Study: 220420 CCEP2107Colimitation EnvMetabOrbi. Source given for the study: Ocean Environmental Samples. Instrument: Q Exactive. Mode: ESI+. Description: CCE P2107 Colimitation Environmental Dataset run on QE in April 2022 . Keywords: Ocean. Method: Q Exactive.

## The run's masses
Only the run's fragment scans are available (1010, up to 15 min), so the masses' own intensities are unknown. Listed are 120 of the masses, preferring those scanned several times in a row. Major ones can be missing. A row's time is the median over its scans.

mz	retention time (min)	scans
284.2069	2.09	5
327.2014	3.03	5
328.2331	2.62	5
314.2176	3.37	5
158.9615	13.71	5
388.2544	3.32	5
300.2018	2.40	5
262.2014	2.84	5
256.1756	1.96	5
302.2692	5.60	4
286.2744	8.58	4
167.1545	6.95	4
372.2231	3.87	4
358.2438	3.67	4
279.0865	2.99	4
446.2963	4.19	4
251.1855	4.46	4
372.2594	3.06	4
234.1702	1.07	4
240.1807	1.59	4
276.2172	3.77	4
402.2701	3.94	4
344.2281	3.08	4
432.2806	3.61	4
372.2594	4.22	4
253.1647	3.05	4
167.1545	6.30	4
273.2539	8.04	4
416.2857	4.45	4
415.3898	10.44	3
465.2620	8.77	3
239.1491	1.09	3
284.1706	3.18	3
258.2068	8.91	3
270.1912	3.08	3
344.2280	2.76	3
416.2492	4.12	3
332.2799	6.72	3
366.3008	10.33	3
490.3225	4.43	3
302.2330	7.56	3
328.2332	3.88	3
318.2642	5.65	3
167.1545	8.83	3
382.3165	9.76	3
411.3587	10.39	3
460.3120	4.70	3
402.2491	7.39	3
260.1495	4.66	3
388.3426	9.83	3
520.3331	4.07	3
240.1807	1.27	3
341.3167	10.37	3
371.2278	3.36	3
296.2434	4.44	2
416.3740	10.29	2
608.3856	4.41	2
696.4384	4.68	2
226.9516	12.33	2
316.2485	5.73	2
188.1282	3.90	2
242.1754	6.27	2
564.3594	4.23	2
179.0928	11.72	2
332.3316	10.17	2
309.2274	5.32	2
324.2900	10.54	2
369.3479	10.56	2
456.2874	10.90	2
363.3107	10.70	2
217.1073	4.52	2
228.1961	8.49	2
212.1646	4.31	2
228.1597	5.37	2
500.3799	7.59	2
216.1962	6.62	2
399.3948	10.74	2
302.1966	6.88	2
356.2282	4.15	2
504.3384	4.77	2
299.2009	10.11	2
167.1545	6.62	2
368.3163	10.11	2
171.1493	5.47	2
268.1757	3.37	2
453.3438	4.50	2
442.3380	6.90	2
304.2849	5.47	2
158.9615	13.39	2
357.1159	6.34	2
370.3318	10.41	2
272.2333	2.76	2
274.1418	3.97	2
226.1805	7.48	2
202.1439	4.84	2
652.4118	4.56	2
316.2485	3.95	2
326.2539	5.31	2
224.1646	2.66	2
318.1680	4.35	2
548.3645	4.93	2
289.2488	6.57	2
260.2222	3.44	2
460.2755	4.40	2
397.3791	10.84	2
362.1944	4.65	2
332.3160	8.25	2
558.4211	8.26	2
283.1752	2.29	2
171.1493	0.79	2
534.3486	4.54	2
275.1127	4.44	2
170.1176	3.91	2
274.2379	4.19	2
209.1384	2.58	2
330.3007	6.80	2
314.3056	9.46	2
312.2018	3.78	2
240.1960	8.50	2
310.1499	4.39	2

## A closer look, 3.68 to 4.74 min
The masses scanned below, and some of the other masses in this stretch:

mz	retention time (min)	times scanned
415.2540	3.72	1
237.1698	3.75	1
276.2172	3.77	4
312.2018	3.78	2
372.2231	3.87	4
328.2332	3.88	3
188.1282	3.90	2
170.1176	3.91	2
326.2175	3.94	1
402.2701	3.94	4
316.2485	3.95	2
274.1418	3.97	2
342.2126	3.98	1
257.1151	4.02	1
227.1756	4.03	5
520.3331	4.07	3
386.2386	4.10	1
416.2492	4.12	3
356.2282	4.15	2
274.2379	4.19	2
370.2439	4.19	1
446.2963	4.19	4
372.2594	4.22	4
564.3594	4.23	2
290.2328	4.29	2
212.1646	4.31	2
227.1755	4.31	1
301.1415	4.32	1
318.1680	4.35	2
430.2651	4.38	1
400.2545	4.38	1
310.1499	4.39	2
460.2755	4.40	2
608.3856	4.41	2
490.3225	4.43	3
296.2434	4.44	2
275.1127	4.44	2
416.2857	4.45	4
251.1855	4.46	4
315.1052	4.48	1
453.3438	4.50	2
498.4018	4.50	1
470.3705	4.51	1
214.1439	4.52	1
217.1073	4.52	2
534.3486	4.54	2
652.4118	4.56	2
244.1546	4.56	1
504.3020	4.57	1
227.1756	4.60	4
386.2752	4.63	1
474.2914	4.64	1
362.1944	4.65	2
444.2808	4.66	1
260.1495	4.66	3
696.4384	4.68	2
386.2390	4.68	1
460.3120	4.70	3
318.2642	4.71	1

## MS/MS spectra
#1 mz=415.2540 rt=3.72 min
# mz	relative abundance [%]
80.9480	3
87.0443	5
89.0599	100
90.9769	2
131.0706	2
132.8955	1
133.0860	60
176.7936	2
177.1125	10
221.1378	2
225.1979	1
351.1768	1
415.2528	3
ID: Tentative: Nonaethylene glycol (C18H38O10, [M+H]+), OCCOCCOCCOCCOCCOCCOCCOCCOCCO, or a close isomer. Class: Organooxygen compounds.
Peak formulas, by exact mass:
- 415.2528 C18H39O10+ precursor
- 221.1378 C10H21O5+
- 177.1125 C8H17O4+
- 133.0860 C6H13O3+
- 131.0706 C6H11O3+
- 89.0599 C4H9O2+
- 87.0443 C4H7O2+

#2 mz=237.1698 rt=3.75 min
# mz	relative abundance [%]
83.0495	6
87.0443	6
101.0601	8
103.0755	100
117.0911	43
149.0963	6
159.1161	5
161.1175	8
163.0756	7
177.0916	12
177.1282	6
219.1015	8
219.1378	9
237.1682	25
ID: C11H25O5+; most likely C11H24O5 as [M+H]+. No structure assigned. Likely class: Organooxygen compounds.
Structure candidates for C11H24O5 [M+H]+, most likely first:
- CC(O)COC(C)COC(C)COCCO, p=0.29
- CC(CO)OCC(C)OCC(C)OCCO (in silico), p=0.06
- something else, p=0.65
Peak formulas, by exact mass:
- 237.1682 C11H25O5+ precursor
- 161.1175 C8H17O3+
- 149.0963 C10H13O+
- 117.0911 C6H13O2+
- 103.0755 C5H11O2+
- 101.0601 C5H9O2+
- 87.0443 C4H7O2+
- 83.0495 C5H7O+

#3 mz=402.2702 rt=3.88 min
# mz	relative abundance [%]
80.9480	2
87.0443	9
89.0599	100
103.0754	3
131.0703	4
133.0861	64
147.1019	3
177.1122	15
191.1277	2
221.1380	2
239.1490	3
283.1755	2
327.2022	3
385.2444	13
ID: C17H40NO9+; most likely C17H36O9 as [M+NH4]+. No structure assigned. Likely class: Organooxygen compounds.
Structure candidates for C17H36O9 [M+NH4]+, most likely first:
- COCCOCCOCCOCCOCCOCCOCCOCCO, p=0.23
- OCCOCCOCCOCCCOCCOCCOCCOCCO (in silico), p=0.06
- OCCOCCOCCCOCCOCCOCCOCCOCCO (in silico), p=0.03
- something else, p=0.68
Peak formulas, by exact mass:
- 385.2444 C17H37O9+
- 177.1122 C8H17O4+
- 133.0861 C6H13O3+
- 89.0599 C4H9O2+
- 87.0443 C4H7O2+

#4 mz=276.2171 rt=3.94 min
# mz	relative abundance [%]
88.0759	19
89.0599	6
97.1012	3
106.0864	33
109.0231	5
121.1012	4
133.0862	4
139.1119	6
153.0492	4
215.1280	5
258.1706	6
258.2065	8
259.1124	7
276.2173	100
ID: C14H30NO4+; most likely C14H29NO4 as [M+H]+. No structure assigned. Likely class: Fatty Acyls.
Peak formulas, by exact mass:
- 276.2173 C14H30NO4+ precursor
- 258.2065 C14H28NO3+
- 139.1119 C9H15O+
- 121.1012 C9H13+
- 106.0864 C4H12NO2+
- 97.1012 C7H13+
- 88.0759 C4H10NO+

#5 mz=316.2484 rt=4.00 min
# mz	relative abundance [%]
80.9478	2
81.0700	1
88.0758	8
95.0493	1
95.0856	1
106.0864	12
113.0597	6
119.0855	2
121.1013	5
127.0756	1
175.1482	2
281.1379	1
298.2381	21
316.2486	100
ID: Composition C17H34NO4+; not identified further.
Peak formulas, by exact mass:
- 316.2486 C17H34NO4+ precursor
- 298.2381 C17H32NO3+
- 127.0756 C7H11O2+
- 121.1013 C9H13+
- 119.0855 C9H11+
- 113.0597 C6H9O2+
- 106.0864 C4H12NO2+
- 95.0856 C7H11+
- 95.0493 C6H7O+
- 88.0758 C4H10NO+
- 81.0700 C6H9+

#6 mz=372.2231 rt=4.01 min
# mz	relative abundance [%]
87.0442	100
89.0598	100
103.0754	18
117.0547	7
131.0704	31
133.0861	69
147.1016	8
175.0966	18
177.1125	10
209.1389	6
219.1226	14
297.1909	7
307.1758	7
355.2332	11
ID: C15H34NO9+; most likely C15H30O9 as [M+NH4]+. No structure assigned.
Structure candidates for C15H30O9 [M+NH4]+, most likely first:
- O=C(O)CCOCCOCCOCCOCCOCCOCCO, p=0.12
- CC(=O)OCCOCCOCCOCCOCCOCCOCO (in silico), p=0.05
- CC(=O)OCOCCOCCOCCOCCOCCOCCO (in silico), p=0.04
- something else, p=0.79
Peak formulas, by exact mass:
- 307.1758 C14H27O7+
- 297.1909 C13H29O7+
- 209.1389 C9H21O5+
- 177.1125 C8H17O4+
- 175.0966 C8H15O4+
- 147.1016 C7H15O3+
- 133.0861 C6H13O3+
- 131.0704 C6H11O3+
- 117.0547 C5H9O3+
- 103.0754 C5H11O2+
- 89.0598 C4H9O2+
- 87.0442 C4H7O2+

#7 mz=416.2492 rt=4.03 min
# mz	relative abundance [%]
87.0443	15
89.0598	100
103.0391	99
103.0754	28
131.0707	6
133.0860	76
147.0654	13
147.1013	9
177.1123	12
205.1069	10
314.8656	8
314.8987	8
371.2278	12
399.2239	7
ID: C17H38NO10+; most likely C17H34O10 as [M+NH4]+. No structure assigned.
Structure candidates for C17H34O10 [M+NH4]+, most likely first:
- COC(=O)COCCOCCOCCOCCOCCOCCOCCO, p=0.37
- O=C(O)CCOCCOCCOCCOCCOCCOCCOCCO, p=0.07
- something else, p=0.56
Peak formulas, by exact mass:
- 399.2239 C17H35O10+
- 371.2278 C16H35O9+
- 205.1069 C9H17O5+
- 177.1123 C8H17O4+
- 147.1013 C7H15O3+
- 147.0654 C6H11O4+
- 133.0860 C6H13O3+
- 131.0707 C6H11O3+
- 103.0754 C5H11O2+
- 103.0391 C4H7O3+
- 89.0598 C4H9O2+
- 87.0443 C4H7O2+

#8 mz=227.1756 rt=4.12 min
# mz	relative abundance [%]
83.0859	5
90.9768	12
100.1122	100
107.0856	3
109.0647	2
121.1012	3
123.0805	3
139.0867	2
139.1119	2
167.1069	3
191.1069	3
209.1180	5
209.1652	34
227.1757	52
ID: Composition C12H23N2O2+; not identified further.
Peak formulas, by exact mass:
- 227.1757 C12H23N2O2+ precursor
- 209.1652 C12H21N2O+
- 100.1122 C6H14N+
- 83.0859 C6H11+

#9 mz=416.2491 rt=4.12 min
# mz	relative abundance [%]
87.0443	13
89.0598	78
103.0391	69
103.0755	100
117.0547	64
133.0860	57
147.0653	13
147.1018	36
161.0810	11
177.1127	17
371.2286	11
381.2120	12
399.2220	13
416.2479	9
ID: C17H38NO10+; most likely C17H34O10 as [M+NH4]+. No structure assigned.
Peak formulas, by exact mass:
- 416.2479 C17H38NO10+ precursor
- 399.2220 C17H35O10+
- 381.2120 C17H33O9+
- 371.2286 C16H35O9+
- 177.1127 C8H17O4+
- 161.0810 C7H13O4+
- 147.1018 C7H15O3+
- 147.0653 C6H11O4+
- 133.0860 C6H13O3+
- 117.0547 C5H9O3+
- 103.0755 C5H11O2+
- 103.0391 C4H7O3+
- 89.0598 C4H9O2+
- 87.0443 C4H7O2+

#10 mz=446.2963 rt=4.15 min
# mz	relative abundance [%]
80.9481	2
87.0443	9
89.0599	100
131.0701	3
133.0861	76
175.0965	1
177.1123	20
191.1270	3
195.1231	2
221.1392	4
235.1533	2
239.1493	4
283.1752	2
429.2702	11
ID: C19H44NO10+; most likely C19H40O10 as [M+NH4]+. No structure assigned. Likely class: Organooxygen compounds.
Structure candidates for C19H40O10 [M+NH4]+, most likely first:
- CC(O)COCCOCCOCCOCCOCCOCCOCCOCCO, p=0.27
- CC(CO)OCCOCCOCCOCCOCCOCCOCCOCCO (in silico), p=0.09
- nonaethylene glycol monomethyl ether, COCCOCCOCCOCCOCCOCCOCCOCCOCCO, p=0.07
- OCCCOCCOCCOCCOCCOCCOCCOCCOCCO (in silico), p=0.04
- something else, p=0.53
Peak formulas, by exact mass:
- 429.2702 C19H41O10+
- 221.1392 C10H21O5+
- 177.1123 C8H17O4+
- 133.0861 C6H13O3+
- 89.0599 C4H9O2+
- 87.0443 C4H7O2+

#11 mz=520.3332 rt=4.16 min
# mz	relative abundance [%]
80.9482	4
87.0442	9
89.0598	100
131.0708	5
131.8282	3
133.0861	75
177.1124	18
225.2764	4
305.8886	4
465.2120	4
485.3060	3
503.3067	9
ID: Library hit: undecaethylene glycol; C22H46O12; [M+NH4]+; OCCOCCOCCOCCOCCOCCOCCOCCOCCOCCOCCO. (Organooxygen compounds).
Peak formulas, by exact mass:
- 503.3067 C22H47O12+
- 177.1124 C8H17O4+
- 133.0861 C6H13O3+
- 131.0708 C6H11O3+
- 89.0598 C4H9O2+
- 87.0442 C4H7O2+

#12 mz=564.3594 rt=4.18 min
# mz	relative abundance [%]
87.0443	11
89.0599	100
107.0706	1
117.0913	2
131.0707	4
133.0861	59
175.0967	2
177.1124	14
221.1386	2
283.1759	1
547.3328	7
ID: Neutral formula C24H50O13 ([M+NH4]+); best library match dodecaethylene glycol, SMILES OCCOCCOCCOCCOCCOCCOCCOCCOCCOCCOCCOCCO. Belongs to Organic oxygen compounds > Organooxygen compounds.
Peak formulas, by exact mass:
- 547.3328 C24H51O13+
- 221.1386 C10H21O5+
- 177.1124 C8H17O4+
- 175.0967 C8H15O4+
- 133.0861 C6H13O3+
- 131.0707 C6H11O3+
- 117.0913 C6H13O2+
- 89.0599 C4H9O2+
- 87.0443 C4H7O2+

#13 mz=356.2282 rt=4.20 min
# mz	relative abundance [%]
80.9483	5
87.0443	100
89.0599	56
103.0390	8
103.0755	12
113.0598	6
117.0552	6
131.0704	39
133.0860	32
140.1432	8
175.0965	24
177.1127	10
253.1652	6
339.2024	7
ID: Composition C15H34NO8+; not identified further.
Peak formulas, by exact mass:
- 339.2024 C15H31O8+
- 253.1652 C11H25O6+
- 177.1127 C8H17O4+
- 175.0965 C8H15O4+
- 133.0860 C6H13O3+
- 131.0704 C6H11O3+
- 117.0552 C5H9O3+
- 113.0598 C6H9O2+
- 103.0755 C5H11O2+
- 103.0390 C4H7O3+
- 89.0599 C4H9O2+
- 87.0443 C4H7O2+

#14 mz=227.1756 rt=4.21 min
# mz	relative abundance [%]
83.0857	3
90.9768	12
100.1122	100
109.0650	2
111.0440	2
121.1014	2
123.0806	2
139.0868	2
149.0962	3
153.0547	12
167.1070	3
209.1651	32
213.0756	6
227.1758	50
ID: Composition C12H23N2O2+; not identified further.
Peak formulas, by exact mass:
- 227.1758 C12H23N2O2+ precursor
- 209.1651 C12H21N2O+
- 100.1122 C6H14N+

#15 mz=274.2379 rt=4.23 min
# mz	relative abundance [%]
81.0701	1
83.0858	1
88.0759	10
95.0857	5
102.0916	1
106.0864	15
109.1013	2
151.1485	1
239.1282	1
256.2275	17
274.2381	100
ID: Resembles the [M+H]+ spectrum of Thr-C11:0 (CCCCCCCCCCC(=O)NC(C(=O)O)C(C)O, m/z 288.2169); the precursor differs by +H2 -O. Ion C15H32NO3+, neutral C15H31NO3. The link is tentative.
Peak formulas, by exact mass:
- 274.2381 C15H32NO3+ precursor
- 256.2275 C15H30NO2+
- 109.1013 C8H13+
- 106.0864 C4H12NO2+
- 95.0857 C7H11+
- 88.0759 C4H10NO+
- 83.0858 C6H11+
- 81.0701 C6H9+

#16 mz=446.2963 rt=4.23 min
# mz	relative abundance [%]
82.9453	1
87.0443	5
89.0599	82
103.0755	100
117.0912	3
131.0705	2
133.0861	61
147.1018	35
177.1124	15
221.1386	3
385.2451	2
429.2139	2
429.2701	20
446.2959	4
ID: C19H44NO10+; most likely C19H40O10 as [M+NH4]+. No structure assigned. Likely class: Organooxygen compounds.
Structure candidates for C19H40O10 [M+NH4]+, most likely first:
- nonaethylene glycol monomethyl ether, COCCOCCOCCOCCOCCOCCOCCOCCOCCO, p=0.50
- something else, p=0.50
Peak formulas, by exact mass:
- 446.2959 C19H44NO10+ precursor
- 429.2701 C19H41O10+
- 177.1124 C8H17O4+
- 147.1018 C7H15O3+
- 133.0861 C6H13O3+
- 103.0755 C5H11O2+
- 89.0599 C4H9O2+
- 87.0443 C4H7O2+

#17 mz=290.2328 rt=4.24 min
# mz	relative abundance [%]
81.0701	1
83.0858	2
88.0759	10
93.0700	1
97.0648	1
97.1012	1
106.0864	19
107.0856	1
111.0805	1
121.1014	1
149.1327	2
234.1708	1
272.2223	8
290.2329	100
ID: Level 3: related to the [M+H]+ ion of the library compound, O=C(CCCCCCCCCO)N(CCO)CCO, with +CH2 (+14.0157 Da). Ion C15H32NO4+, neutral C15H31NO4. Probably one more CH2 (methylated form or homolog); the site is not known. Treat the relationship as a lead only.
Peak formulas, by exact mass:
- 290.2329 C15H32NO4+ precursor
- 272.2223 C15H30NO3+
- 149.1327 C11H17+
- 121.1014 C9H13+
- 111.0805 C7H11O+
- 107.0856 C8H11+
- 106.0864 C4H12NO2+
- 97.1012 C7H13+
- 97.0648 C6H9O+
- 93.0700 C7H9+
- 88.0759 C4H10NO+
- 83.0858 C6H11+
- 81.0701 C6H9+

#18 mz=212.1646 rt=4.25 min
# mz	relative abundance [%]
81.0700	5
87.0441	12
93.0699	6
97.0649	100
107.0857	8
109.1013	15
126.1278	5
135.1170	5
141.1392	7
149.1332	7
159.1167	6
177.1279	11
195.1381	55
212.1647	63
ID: Composition C12H22NO2+; not identified further.
Peak formulas, by exact mass:
- 212.1647 C12H22NO2+ precursor
- 195.1381 C12H19O2+
- 177.1279 C12H17O+
- 159.1167 C12H15+
- 149.1332 C11H17+
- 135.1170 C10H15+
- 126.1278 C8H16N+
- 109.1013 C8H13+
- 107.0857 C8H11+
- 97.0649 C6H9O+
- 93.0699 C7H9+
- 87.0441 C4H7O2+
- 81.0700 C6H9+

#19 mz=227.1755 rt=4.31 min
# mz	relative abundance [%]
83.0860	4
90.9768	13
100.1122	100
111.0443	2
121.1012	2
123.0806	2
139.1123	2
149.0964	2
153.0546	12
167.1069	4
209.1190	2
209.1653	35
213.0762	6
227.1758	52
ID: Composition C12H23N2O2+; not identified further.
Peak formulas, by exact mass:
- 227.1758 C12H23N2O2+ precursor
- 209.1653 C12H21N2O+
- 100.1122 C6H14N+
- 83.0860 C6H11+

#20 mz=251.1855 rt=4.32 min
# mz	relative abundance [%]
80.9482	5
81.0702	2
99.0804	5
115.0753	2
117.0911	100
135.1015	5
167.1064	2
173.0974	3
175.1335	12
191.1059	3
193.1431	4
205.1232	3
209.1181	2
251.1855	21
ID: C12H27O5+; most likely C12H26O5 as [M+H]+. No structure assigned. Likely class: Organooxygen compounds.
Structure candidates for C12H26O5 [M+H]+, most likely first:
- CC(O)COCC(C)OC(C)COCC(C)O, p=0.29
- Tetrapropylene glycol, CC(O)COC(C)COC(C)COC(C)CO, p=0.18
- CC(O)COC(C)COCC(C)OCC(C)O, p=0.17
- 1-[2-[2-(2-hydroxypropoxy)propoxy]propoxy]propan-2-ol, CC(O)COCC(C)OCC(C)OCC(C)O, p=0.09
- 3-[3-[3-(3-hydroxypropoxy)propoxy]propoxy]propan-1-ol, OCCCOCCCOCCCOCCCO, p=0.09
- something else, p=0.18
Peak formulas, by exact mass:
- 251.1855 C12H27O5+ precursor
- 175.1335 C9H19O3+
- 135.1015 C6H15O3+
- 117.0911 C6H13O2+
- 99.0804 C6H11O+

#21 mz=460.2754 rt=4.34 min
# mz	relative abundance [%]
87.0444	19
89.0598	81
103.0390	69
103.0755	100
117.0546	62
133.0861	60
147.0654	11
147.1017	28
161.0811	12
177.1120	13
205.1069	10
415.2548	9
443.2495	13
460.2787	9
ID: C19H42NO11+; most likely C19H38O11 as [M+NH4]+. No structure assigned. Likely class: Carboxylic acids and derivatives.
Structure candidates for C19H38O11 [M+NH4]+, most likely first:
- O=C(O)CCOCCOCCOCCOCCOCCOCCOCCOCCO, p=0.11
- COC(=O)COCCOCCOCCOCCOCCOCCOCCOCCO, p=0.09
- something else, p=0.80
Peak formulas, by exact mass:
- 460.2787 C19H42NO11+ precursor
- 443.2495 C19H39O11+
- 415.2548 C18H39O10+
- 205.1069 C9H17O5+
- 177.1120 C8H17O4+
- 161.0811 C7H13O4+
- 147.1017 C7H15O3+
- 147.0654 C6H11O4+
- 133.0861 C6H13O3+
- 117.0546 C5H9O3+
- 103.0755 C5H11O2+
- 103.0390 C4H7O3+
- 89.0598 C4H9O2+
- 87.0444 C4H7O2+

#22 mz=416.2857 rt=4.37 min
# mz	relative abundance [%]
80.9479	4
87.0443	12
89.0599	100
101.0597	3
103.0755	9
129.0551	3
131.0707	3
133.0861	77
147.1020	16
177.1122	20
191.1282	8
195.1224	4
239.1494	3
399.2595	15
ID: C18H42NO9+; most likely C18H38O9 as [M+NH4]+. No structure assigned. Likely class: Organooxygen compounds.
Structure candidates for C18H38O9 [M+NH4]+, most likely first:
- CC(O)COC(C)COCCOCCOCCOCCOCCOCCO (in silico), p=0.13
- COCCOCCOCCOCCOCCOCCOCCOCCCO, p=0.05
- COCCOCCOCCOCCOCCOCCOCCOCCOC, p=0.05
- CC(CO)OCC(C)OCCOCCOCCOCCOCCOCCO (in silico), p=0.03
- something else, p=0.74
Peak formulas, by exact mass:
- 399.2595 C18H39O9+
- 191.1282 C9H19O4+
- 177.1122 C8H17O4+
- 147.1020 C7H15O3+
- 133.0861 C6H13O3+
- 103.0755 C5H11O2+
- 89.0599 C4H9O2+
- 87.0443 C4H7O2+

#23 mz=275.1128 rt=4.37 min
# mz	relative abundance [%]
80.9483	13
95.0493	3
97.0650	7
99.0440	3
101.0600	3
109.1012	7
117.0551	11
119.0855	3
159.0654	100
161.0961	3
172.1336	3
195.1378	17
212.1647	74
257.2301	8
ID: Ion formula probably C12H19O7+.
Peak formulas, by exact mass:
- 159.0654 C7H11O4+
- 117.0551 C5H9O3+
- 109.1012 C8H13+
- 97.0650 C6H9O+

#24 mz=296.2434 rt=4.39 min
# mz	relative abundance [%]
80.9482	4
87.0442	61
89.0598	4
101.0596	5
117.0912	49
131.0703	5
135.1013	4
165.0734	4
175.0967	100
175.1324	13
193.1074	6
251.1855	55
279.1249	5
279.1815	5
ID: Ion formula probably C14H34NO5+. Likely class: Organooxygen compounds. This scan alone may not settle the call.
Peak formulas, by exact mass:
- 251.1855 C12H27O5+
- 135.1013 C6H15O3+
- 131.0703 C6H11O3+
- 117.0912 C6H13O2+
- 101.0596 C5H9O2+
- 89.0598 C4H9O2+
- 87.0442 C4H7O2+

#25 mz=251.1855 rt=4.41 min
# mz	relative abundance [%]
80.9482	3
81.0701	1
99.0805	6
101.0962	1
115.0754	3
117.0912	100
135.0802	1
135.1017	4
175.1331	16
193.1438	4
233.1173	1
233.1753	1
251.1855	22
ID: Composition C12H27O5+; not identified further. Likely class: Organooxygen compounds.
Peak formulas, by exact mass:
- 251.1855 C12H27O5+ precursor
- 175.1331 C9H19O3+
- 117.0912 C6H13O2+
- 99.0805 C6H11O+

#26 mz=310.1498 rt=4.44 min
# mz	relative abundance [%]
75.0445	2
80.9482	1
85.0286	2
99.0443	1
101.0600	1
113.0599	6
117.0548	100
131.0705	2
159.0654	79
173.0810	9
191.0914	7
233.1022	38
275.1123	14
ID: C12H24NO8+; most likely C12H20O8 as [M+NH4]+. No structure assigned. Likely class: Glycerolipids.
Structure candidates for C12H20O8 [M+NH4]+, most likely first:
- [3-(2,3-diacetyloxypropoxy)-2-hydroxypropyl] acetate, CC(=O)OCC(O)COCC(COC(C)=O)OC(C)=O, p=0.23
- CC(=O)OCC(COCC(CO)OC(C)=O)OC(C)=O, p=0.21
- something else, p=0.56
Peak formulas, by exact mass:
- 275.1123 C12H19O7+
- 233.1022 C10H17O6+
- 191.0914 C8H15O5+
- 173.0810 C8H13O4+
- 159.0654 C7H11O4+
- 117.0548 C5H9O3+
- 113.0599 C6H9O2+

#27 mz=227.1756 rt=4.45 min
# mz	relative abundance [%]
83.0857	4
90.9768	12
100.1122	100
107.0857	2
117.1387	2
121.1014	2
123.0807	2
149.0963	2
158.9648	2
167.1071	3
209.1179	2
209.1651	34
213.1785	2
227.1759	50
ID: Composition C12H23N2O2+; not identified further.
Peak formulas, by exact mass:
- 227.1759 C12H23N2O2+ precursor
- 209.1651 C12H21N2O+
- 100.1122 C6H14N+
- 83.0857 C6H11+

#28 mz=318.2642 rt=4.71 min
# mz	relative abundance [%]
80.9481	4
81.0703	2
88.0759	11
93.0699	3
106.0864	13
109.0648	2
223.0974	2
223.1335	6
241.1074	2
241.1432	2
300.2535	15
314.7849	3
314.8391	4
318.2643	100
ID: C17H36NO4+; most likely C17H35NO4 as [M+H]+. No structure assigned.
Peak formulas, by exact mass:
- 318.2643 C17H36NO4+ precursor
- 300.2535 C17H34NO3+
- 109.0648 C7H9O+
- 106.0864 C4H12NO2+
- 93.0699 C7H9+
- 88.0759 C4H10NO+
- 81.0703 C6H9+

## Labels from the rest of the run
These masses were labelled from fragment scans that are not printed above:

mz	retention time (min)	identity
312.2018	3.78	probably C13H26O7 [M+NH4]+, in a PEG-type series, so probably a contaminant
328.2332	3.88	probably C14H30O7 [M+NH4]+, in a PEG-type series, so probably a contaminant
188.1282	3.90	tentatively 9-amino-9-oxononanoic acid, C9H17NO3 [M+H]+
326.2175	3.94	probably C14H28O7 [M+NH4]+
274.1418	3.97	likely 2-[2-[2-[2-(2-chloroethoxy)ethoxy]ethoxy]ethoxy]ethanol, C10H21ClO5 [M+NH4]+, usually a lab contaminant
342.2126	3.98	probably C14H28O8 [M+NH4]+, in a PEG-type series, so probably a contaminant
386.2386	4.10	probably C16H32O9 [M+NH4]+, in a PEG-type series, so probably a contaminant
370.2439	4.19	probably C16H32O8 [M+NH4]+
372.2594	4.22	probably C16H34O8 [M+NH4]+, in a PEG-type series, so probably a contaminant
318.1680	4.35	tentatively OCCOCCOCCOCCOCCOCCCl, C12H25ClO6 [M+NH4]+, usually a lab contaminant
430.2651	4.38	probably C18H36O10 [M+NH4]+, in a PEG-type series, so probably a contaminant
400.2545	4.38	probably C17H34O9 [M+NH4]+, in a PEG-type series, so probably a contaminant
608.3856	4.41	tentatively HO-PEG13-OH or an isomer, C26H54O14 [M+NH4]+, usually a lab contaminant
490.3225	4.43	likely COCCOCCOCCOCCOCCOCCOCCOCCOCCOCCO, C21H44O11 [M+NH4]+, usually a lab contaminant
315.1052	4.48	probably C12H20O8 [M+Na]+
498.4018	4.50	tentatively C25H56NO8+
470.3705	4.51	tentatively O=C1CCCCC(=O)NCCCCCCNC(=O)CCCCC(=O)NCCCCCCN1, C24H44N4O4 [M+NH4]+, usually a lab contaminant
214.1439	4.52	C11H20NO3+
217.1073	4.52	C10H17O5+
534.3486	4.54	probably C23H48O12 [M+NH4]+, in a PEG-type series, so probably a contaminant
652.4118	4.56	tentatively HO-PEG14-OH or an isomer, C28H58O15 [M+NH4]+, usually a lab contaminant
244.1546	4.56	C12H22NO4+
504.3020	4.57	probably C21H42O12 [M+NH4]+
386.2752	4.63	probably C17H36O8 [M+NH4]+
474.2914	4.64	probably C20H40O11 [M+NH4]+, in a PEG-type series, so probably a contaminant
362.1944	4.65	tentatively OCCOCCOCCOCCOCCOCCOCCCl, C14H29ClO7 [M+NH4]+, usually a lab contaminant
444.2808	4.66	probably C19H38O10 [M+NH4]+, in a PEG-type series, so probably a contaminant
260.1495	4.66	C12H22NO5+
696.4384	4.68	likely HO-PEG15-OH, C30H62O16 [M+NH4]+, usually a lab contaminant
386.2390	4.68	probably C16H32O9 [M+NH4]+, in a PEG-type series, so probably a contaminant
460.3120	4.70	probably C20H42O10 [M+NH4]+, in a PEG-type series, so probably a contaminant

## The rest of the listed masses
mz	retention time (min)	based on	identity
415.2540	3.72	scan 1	tentatively Nonaethylene glycol or an isomer, C18H38O10 [M+H]+, usually a lab contaminant
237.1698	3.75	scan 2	probably C11H24O5 [M+H]+
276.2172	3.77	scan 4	probably C14H29NO4 [M+H]+
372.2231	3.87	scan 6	probably C15H30O9 [M+NH4]+
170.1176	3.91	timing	probably [M+H-H2O]+ of the molecule that gives 188.1282 (tentatively 9-amino-9-oxononanoic acid)
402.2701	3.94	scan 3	probably C17H36O9 [M+NH4]+, in a PEG-type series, so probably a contaminant
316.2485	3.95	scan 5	C17H34NO4+
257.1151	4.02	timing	probably [M+H]+ of the molecule that gives 274.1418 (C10H21ClO5), usually a lab contaminant
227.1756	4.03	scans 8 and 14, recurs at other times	C12H23N2O2+ (perhaps background, or a peak's tail)
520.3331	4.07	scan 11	putatively undecaethylene glycol, C22H46O12 [M+NH4]+, usually a lab contaminant
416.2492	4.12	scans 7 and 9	probably C17H34O10 [M+NH4]+
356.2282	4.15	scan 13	C15H34NO8+, in a PEG-type series, so probably a contaminant
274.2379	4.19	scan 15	probably C15H31NO3 [M+H]+
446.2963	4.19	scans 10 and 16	probably C19H40O10 [M+NH4]+, in a PEG-type series, so probably a contaminant
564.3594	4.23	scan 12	putatively dodecaethylene glycol, C24H50O13 [M+NH4]+, usually a lab contaminant
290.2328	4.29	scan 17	probably C15H31NO4 [M+H]+
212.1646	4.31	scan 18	C12H22NO2+
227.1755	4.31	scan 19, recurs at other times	C12H23N2O2+ (perhaps background, or a peak's tail)
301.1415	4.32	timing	probably [M+H]+ of the molecule that gives 318.1680 (tentatively OCCOCCOCCOCCOCCOCCCl), usually a lab contaminant
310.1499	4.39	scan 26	probably C12H20O8 [M+NH4]+
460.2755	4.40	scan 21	probably C19H38O11 [M+NH4]+
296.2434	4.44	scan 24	tentatively C14H34NO5+
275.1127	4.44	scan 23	tentatively C12H19O7+
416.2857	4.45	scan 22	probably C18H38O9 [M+NH4]+, in a PEG-type series, so probably a contaminant
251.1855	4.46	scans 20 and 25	probably C12H26O5 [M+H]+
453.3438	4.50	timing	probably [M+H]+ of the molecule that gives 470.3705 (tentatively O=C1CCCCC(=O)NCCCCCCNC(=O)CCCCC(=O)NCCCCCCN1), usually a lab contaminant
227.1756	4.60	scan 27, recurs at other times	C12H23N2O2+ (perhaps background, or a peak's tail)
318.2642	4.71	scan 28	probably C17H35NO4 [M+H]+

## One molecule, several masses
- At 3.90 min, 2 masses probably come from one molecule, tentatively 9-amino-9-oxononanoic acid (C9H17NO3): 188.1282 [M+H]+ and 170.1176 [M+H-H2O]+.
- At 3.97 min, 2 masses probably come from one molecule, likely 2-[2-[2-[2-(2-chloroethoxy)ethoxy]ethoxy]ethoxy]ethanol (C10H21ClO5), usually a lab contaminant: 274.1418 [M+NH4]+ and 257.1151 [M+H]+.
- At 4.35 min, 2 masses probably come from one molecule, tentatively OCCOCCOCCOCCOCCOCCCl (C12H25ClO6), usually a lab contaminant: 318.1680 [M+NH4]+ and 301.1415 [M+H]+.
- At 4.51 min, 2 masses probably come from one molecule, tentatively O=C1CCCCC(=O)NCCCCCCNC(=O)CCCCC(=O)NCCCCCCN1 (C24H44N4O4), usually a lab contaminant: 470.3705 [M+NH4]+ and 453.3438 [M+H]+.